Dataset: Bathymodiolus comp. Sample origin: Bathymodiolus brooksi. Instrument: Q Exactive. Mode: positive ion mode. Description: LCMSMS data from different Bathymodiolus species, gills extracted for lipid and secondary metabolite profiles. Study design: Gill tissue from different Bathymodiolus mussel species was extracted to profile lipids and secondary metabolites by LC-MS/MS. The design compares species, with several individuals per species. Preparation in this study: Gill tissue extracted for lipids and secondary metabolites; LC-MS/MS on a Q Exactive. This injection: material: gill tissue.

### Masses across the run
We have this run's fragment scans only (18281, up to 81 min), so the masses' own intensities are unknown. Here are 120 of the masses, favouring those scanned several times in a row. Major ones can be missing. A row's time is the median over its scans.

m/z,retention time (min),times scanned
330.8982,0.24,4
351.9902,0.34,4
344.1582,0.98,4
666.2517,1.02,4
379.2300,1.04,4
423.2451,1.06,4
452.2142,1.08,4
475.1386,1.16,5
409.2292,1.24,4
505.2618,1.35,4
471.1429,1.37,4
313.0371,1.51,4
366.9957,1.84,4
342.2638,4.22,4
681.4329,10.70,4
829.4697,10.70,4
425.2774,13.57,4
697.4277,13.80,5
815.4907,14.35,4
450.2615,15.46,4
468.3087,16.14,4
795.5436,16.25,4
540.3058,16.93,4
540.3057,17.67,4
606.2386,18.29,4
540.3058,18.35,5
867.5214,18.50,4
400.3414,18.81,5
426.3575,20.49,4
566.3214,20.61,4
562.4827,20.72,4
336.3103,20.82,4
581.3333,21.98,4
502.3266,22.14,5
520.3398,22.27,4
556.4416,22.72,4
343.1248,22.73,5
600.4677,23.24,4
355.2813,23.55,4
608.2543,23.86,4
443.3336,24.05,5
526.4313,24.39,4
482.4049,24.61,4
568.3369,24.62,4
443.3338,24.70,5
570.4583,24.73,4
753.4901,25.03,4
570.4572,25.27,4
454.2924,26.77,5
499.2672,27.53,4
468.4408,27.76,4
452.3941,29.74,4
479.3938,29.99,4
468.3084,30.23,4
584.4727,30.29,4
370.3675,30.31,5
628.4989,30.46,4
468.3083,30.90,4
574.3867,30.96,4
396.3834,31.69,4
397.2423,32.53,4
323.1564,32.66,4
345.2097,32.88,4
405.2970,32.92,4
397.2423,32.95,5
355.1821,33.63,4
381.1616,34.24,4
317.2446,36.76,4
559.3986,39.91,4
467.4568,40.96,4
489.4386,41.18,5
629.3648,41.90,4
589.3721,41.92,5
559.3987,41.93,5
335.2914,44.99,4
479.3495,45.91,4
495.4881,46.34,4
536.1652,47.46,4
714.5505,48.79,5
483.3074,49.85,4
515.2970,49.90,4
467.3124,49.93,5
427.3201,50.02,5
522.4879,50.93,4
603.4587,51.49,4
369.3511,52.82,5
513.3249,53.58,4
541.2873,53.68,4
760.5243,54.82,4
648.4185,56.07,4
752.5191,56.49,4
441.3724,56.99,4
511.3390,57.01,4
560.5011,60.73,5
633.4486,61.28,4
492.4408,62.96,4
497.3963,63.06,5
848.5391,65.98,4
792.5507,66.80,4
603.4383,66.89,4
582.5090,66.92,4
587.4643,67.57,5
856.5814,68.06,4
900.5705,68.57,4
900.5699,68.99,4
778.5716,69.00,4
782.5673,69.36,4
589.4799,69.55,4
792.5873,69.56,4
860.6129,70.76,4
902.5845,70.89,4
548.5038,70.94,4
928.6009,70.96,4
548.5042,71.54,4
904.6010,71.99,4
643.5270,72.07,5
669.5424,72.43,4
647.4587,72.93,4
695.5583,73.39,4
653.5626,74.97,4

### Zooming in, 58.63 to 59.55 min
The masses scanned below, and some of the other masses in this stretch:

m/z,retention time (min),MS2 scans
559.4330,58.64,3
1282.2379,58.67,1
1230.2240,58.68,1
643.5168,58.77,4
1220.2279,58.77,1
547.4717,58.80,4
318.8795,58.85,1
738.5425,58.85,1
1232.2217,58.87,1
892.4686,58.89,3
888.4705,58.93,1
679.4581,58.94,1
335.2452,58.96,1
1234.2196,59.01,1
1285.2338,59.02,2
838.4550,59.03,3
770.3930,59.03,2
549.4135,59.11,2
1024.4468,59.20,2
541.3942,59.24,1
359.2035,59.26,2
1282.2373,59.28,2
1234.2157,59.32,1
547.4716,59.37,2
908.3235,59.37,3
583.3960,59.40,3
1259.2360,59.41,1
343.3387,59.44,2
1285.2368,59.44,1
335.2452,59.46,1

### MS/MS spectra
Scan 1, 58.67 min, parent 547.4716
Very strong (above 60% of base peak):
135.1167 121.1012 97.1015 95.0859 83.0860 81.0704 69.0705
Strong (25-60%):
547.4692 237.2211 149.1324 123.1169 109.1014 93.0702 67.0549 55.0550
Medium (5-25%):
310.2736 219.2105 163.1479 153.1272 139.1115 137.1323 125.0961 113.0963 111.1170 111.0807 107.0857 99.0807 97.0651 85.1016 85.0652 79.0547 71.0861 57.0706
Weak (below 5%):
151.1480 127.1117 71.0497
C35H63O4+; most likely C35H64O5 as [M+H-H2O]+. No structure assigned. Confidence 0.95. Likely class: Glycerolipids.
Fragment ions:
  55.0550 C4H7+
  57.0706 C4H9+
  67.0549 C5H7+
  69.0705 C5H9+
  71.0497 C4H7O+
  71.0861 C5H11+
  79.0547 C6H7+
  81.0704 C6H9+
  83.0860 C6H11+
  85.0652 C5H9O+
  85.1016 C6H13+
  93.0702 C7H9+
  95.0859 C7H11+
  97.0651 C6H9O+
  97.1015 C7H13+
  99.0807 C6H11O+
  107.0857 C8H11+
  109.1014 C8H13+
  111.0807 C7H11O+
  111.1170 C8H15+
  113.0963 C7H13O+
  121.1012 C9H13+
  123.1169 C9H15+
  125.0961 C8H13O+
  127.1117 C8H15O+
  135.1167 C10H15+
  137.1323 C10H17+
  139.1115 C9H15O+
  149.1324 C11H17+
  153.1272 C10H17O+
  163.1479 C12H19+
  219.2105 C16H27+
  237.2211 C16H29O+
  547.4692 C35H63O4+ precursor

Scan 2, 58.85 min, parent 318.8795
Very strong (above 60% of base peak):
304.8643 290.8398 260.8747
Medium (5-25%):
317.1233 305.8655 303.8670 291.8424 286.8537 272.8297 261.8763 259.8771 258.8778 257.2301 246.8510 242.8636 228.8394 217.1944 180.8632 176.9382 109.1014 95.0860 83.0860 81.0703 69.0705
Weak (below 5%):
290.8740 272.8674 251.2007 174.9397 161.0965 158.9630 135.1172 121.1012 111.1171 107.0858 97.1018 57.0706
Likely inorganic or metal-containing ion. Confidence 0.80.

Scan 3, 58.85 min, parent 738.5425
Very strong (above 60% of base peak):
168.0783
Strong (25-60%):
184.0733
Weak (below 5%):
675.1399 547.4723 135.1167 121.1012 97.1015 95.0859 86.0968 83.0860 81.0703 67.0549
Tentatively the lipid PC O-34:5 (C42H76NO7P, [M+H]+). Another ion of the same compound would help confirm this. Confidence 0.61.
Fragment ions:
  81.0703 C6H9+
  83.0860 C6H11+
  95.0859 C7H11+
  168.0783 C5H15NO3P+
  184.0733 C5H15NO4P+

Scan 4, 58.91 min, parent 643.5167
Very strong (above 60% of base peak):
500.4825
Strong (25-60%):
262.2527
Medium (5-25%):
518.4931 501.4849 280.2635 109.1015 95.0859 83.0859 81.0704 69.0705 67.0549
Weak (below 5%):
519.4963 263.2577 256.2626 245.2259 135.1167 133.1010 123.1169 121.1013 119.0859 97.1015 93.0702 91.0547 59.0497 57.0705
[M+H]+ of C36H71N2O5P; a weak lead is CCCCCCCCCC=CCCC=CC(O)C(COP(=O)(O)CCN)NC(=O)CCCCCCCCCCCCCCC or something close to it. Confidence 0.52. Likely class: Sphingolipids.
Candidates for C36H71N2O5P [M+H]+, with the chance of each:
  CCCCCCCCCC=CCCC=CC(O)C(COP(=O)(O)CCN)NC(=O)CCCCCCCCCCCCCCC 0.28
  other 0.72
Fragment ions:
  67.0549 C5H7+
  69.0705 C5H9+
  81.0704 C6H9+
  83.0859 C6H11+
  95.0859 C7H11+
  109.1015 C8H13+
  262.2527 C18H32N+
  280.2635 C18H34NO+
  500.4825 C34H62NO+
  518.4931 C34H64NO2+

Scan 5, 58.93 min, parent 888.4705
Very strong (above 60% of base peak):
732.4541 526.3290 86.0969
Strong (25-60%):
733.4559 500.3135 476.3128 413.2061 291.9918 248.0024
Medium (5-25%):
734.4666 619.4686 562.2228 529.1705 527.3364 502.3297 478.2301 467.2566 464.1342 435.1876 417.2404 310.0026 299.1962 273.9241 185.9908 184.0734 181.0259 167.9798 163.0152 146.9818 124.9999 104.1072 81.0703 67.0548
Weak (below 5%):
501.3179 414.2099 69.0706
Fragments with one fitting formula: 104.1072 C5H14NO+, 86.0969 C5H12N+, 81.0703 C6H9+, 67.0548 C5H7+.

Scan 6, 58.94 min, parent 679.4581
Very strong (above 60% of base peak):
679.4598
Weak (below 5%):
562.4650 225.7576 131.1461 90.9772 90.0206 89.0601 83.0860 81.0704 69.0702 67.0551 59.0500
Best ion formula, uncertain: C33H68NaO12+. Another ion of the same compound would help confirm this. Confidence 0.64.
Fragment ions:
  59.0500 C3H7O+
  67.0551 C5H7+
  69.0702 C5H9+
  81.0704 C6H9+
  83.0860 C6H11+
  89.0601 C4H9O2+
  679.4598 C33H68NaO12+ precursor

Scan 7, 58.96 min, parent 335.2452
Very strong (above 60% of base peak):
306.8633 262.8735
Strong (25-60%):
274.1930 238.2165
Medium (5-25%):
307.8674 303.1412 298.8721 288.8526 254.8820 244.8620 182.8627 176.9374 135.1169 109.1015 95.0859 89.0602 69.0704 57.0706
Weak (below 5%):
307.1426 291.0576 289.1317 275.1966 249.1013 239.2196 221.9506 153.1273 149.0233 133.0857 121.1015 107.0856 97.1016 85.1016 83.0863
Fragments with one fitting formula: 135.1169 C10H15+, 109.1015 C8H13+, 95.0859 C7H11+, 89.0602 C4H9O2+, 69.0704 C5H9+.

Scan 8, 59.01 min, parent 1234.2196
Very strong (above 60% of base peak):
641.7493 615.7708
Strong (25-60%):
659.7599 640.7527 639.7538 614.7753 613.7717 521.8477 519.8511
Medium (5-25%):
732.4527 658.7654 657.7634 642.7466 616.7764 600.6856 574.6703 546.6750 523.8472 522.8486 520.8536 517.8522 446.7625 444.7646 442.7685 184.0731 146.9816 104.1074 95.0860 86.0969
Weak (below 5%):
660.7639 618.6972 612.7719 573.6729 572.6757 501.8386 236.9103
Fragments with one fitting formula: 104.1074 C5H14NO+, 95.0860 C7H11+, 86.0969 C5H12N+.

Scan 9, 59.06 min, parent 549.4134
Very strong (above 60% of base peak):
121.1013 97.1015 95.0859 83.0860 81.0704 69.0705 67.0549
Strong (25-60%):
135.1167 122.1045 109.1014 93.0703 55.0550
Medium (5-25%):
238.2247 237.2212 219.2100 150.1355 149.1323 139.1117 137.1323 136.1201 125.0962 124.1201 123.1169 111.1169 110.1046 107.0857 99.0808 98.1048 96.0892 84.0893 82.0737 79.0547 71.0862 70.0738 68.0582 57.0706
Best ion formula, uncertain: C31H58NaO6+. This scan alone may not settle the call. Confidence 0.72.
Fragment ions:
  55.0550 C4H7+
  57.0706 C4H9+
  67.0549 C5H7+
  69.0705 C5H9+
  71.0862 C5H11+
  79.0547 C6H7+
  81.0704 C6H9+
  83.0860 C6H11+
  93.0703 C7H9+
  95.0859 C7H11+
  97.1015 C7H13+
  99.0808 C6H11O+
  107.0857 C8H11+
  109.1014 C8H13+
  111.1169 C8H15+
  121.1013 C9H13+
  123.1169 C9H15+
  125.0962 C8H13O+
  135.1167 C10H15+
  137.1323 C10H17+
  139.1117 C9H15O+
  149.1323 C11H17+
  237.2212 C16H29O+

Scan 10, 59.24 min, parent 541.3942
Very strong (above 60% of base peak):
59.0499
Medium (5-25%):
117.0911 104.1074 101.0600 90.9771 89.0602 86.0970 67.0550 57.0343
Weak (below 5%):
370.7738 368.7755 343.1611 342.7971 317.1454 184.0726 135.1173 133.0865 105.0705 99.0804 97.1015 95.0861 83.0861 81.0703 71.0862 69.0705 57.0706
[M+H]+ of C27H56O10, probably PPG (9), CC(O)COC(C)COC(C)COC(C)COC(C)COC(C)COC(C)COC(C)COC(C)CO. Confidence 0.71. Likely class: Organooxygen compounds.
Candidates for C27H56O10 [M+H]+, with the chance of each:
  PPG (9), CC(O)COC(C)COC(C)COC(C)COC(C)COC(C)COC(C)COC(C)COC(C)CO 0.71
  other 0.29
Fragment ions:
  57.0343 C3H5O+
  59.0499 C3H7O+
  67.0550 C5H7+
  89.0602 C4H9O2+ from *COC(C)CO
  101.0600 C5H9O2+
  117.0911 C6H13O2+

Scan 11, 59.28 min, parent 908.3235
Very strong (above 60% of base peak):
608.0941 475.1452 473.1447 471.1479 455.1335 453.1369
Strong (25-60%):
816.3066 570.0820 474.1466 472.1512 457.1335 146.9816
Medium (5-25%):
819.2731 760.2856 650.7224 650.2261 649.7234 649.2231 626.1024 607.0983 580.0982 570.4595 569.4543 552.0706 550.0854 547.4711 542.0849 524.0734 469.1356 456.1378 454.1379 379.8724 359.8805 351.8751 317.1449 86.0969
Fragments with one fitting formula: 86.0969 C5H12N+.

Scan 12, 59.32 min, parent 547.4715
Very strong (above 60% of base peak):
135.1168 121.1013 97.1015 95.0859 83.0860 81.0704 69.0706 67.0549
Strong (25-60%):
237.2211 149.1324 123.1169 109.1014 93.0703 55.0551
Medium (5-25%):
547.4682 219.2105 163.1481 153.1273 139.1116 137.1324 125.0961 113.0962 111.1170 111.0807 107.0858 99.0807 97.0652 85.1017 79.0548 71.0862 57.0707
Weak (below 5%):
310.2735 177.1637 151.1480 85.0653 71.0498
Composition C35H63O4+; not identified further. Confidence 0.99. Likely class: Glycerolipids.
Fragment ions:
  55.0551 C4H7+
  57.0707 C4H9+
  67.0549 C5H7+
  69.0706 C5H9+
  71.0862 C5H11+
  79.0548 C6H7+
  81.0704 C6H9+
  83.0860 C6H11+
  85.0653 C5H9O+
  85.1017 C6H13+
  93.0703 C7H9+
  95.0859 C7H11+
  97.0652 C6H9O+
  97.1015 C7H13+
  99.0807 C6H11O+
  107.0858 C8H11+
  109.1014 C8H13+
  111.0807 C7H11O+
  111.1170 C8H15+
  113.0962 C7H13O+
  121.1013 C9H13+
  123.1169 C9H15+
  125.0961 C8H13O+
  135.1168 C10H15+
  137.1324 C10H17+
  139.1116 C9H15O+
  149.1324 C11H17+
  151.1480 C11H19+
  153.1273 C10H17O+
  163.1481 C12H19+
  177.1637 C13H21+
  219.2105 C16H27+
  237.2211 C16H29O+
  547.4682 C35H63O4+ precursor

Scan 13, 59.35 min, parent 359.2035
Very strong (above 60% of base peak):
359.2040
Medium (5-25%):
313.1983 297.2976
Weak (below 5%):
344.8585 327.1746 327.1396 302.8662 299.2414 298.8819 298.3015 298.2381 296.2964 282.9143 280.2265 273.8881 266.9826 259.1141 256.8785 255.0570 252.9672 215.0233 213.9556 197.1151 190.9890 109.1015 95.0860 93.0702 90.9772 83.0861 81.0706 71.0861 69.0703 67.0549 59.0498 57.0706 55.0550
Neutral losses: CH2O2 to 313.1983. Fragments with one fitting formula: 95.0860 C7H11+, 81.0706 C6H9+, 71.0861 C5H11+, 69.0703 C5H9+.

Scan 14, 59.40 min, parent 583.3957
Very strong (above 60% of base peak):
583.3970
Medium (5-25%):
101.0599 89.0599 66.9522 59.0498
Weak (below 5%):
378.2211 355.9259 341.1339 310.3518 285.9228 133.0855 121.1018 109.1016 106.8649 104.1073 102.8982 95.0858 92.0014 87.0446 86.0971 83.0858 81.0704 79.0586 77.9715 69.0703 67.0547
Fragments with one fitting formula: 104.1073 C5H14NO+, 101.0599 C5H9O2+, 95.0858 C7H11+, 89.0599 C4H9O2+, 86.0971 C5H12N+, 83.0858 C6H11+, 81.0704 C6H9+, 67.0547 C5H7+, 59.0498 C3H7O+.

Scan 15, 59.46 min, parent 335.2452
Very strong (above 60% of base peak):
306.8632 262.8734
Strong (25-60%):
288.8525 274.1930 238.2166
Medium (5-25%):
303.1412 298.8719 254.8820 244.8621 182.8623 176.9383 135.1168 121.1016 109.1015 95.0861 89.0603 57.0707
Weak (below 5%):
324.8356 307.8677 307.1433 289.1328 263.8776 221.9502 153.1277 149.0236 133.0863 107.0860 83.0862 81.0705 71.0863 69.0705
Fragments with one fitting formula: 135.1168 C10H15+, 121.1016 C9H13+, 109.1015 C8H13+, 95.0861 C7H11+, 89.0603 C4H9O2+.

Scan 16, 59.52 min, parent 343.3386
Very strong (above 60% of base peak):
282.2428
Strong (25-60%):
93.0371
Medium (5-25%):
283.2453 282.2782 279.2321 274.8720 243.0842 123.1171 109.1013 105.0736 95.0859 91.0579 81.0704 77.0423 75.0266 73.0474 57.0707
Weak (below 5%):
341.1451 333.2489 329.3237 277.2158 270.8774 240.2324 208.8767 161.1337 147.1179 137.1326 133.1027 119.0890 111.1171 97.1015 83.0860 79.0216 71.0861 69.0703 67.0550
Fragments with one fitting formula: 123.1171 C9H15+, 109.1013 C8H13+, 95.0859 C7H11+, 81.0704 C6H9+.

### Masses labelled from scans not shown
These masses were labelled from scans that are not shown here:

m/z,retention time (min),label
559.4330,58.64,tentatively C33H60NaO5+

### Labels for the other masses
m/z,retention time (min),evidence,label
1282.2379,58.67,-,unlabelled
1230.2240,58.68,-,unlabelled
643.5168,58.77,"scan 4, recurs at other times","tentatively CCCCCCCCCC=CCCC=CC(O)C(COP(=O)(O)CCN)NC(=O)CCCCCCCCCCCCCCC or an isomer, C36H71N2O5P [M+H]+ (perhaps background, or a peak's tail)"
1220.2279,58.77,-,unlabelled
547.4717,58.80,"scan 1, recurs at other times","probably C35H64O5 [M+H-H2O]+ (perhaps background, or a peak's tail)"
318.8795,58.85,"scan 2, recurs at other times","probably an inorganic or metal-containing ion (perhaps background, or a peak's tail)"
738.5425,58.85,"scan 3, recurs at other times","tentatively PC O-34:5, C42H76NO7P [M+H]+ (perhaps background, or a peak's tail)"
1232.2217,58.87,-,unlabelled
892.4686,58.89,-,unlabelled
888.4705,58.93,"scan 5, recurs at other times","unlabelled (perhaps background, or a peak's tail)"
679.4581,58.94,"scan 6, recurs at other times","tentatively C33H68NaO12+ (perhaps background, or a peak's tail)"
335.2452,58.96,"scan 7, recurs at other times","unlabelled (perhaps background, or a peak's tail)"
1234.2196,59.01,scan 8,unlabelled
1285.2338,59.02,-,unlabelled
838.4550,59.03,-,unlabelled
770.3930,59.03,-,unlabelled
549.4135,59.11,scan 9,tentatively C31H58NaO6+
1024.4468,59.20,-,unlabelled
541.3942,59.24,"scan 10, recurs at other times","likely PPG (9), C27H56O10 [M+H]+, usually a lab contaminant (perhaps background, or a peak's tail)"
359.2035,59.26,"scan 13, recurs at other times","unlabelled (perhaps background, or a peak's tail)"
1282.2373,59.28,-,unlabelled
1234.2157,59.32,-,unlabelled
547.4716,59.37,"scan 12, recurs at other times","C35H63O4+ (perhaps background, or a peak's tail)"
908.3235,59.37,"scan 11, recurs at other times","unlabelled (perhaps background, or a peak's tail)"
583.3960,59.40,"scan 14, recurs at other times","unlabelled (perhaps background, or a peak's tail)"
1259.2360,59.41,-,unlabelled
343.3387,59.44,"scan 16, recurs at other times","unlabelled (perhaps background, or a peak's tail)"
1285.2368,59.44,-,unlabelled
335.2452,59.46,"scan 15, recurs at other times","unlabelled (perhaps background, or a peak's tail)"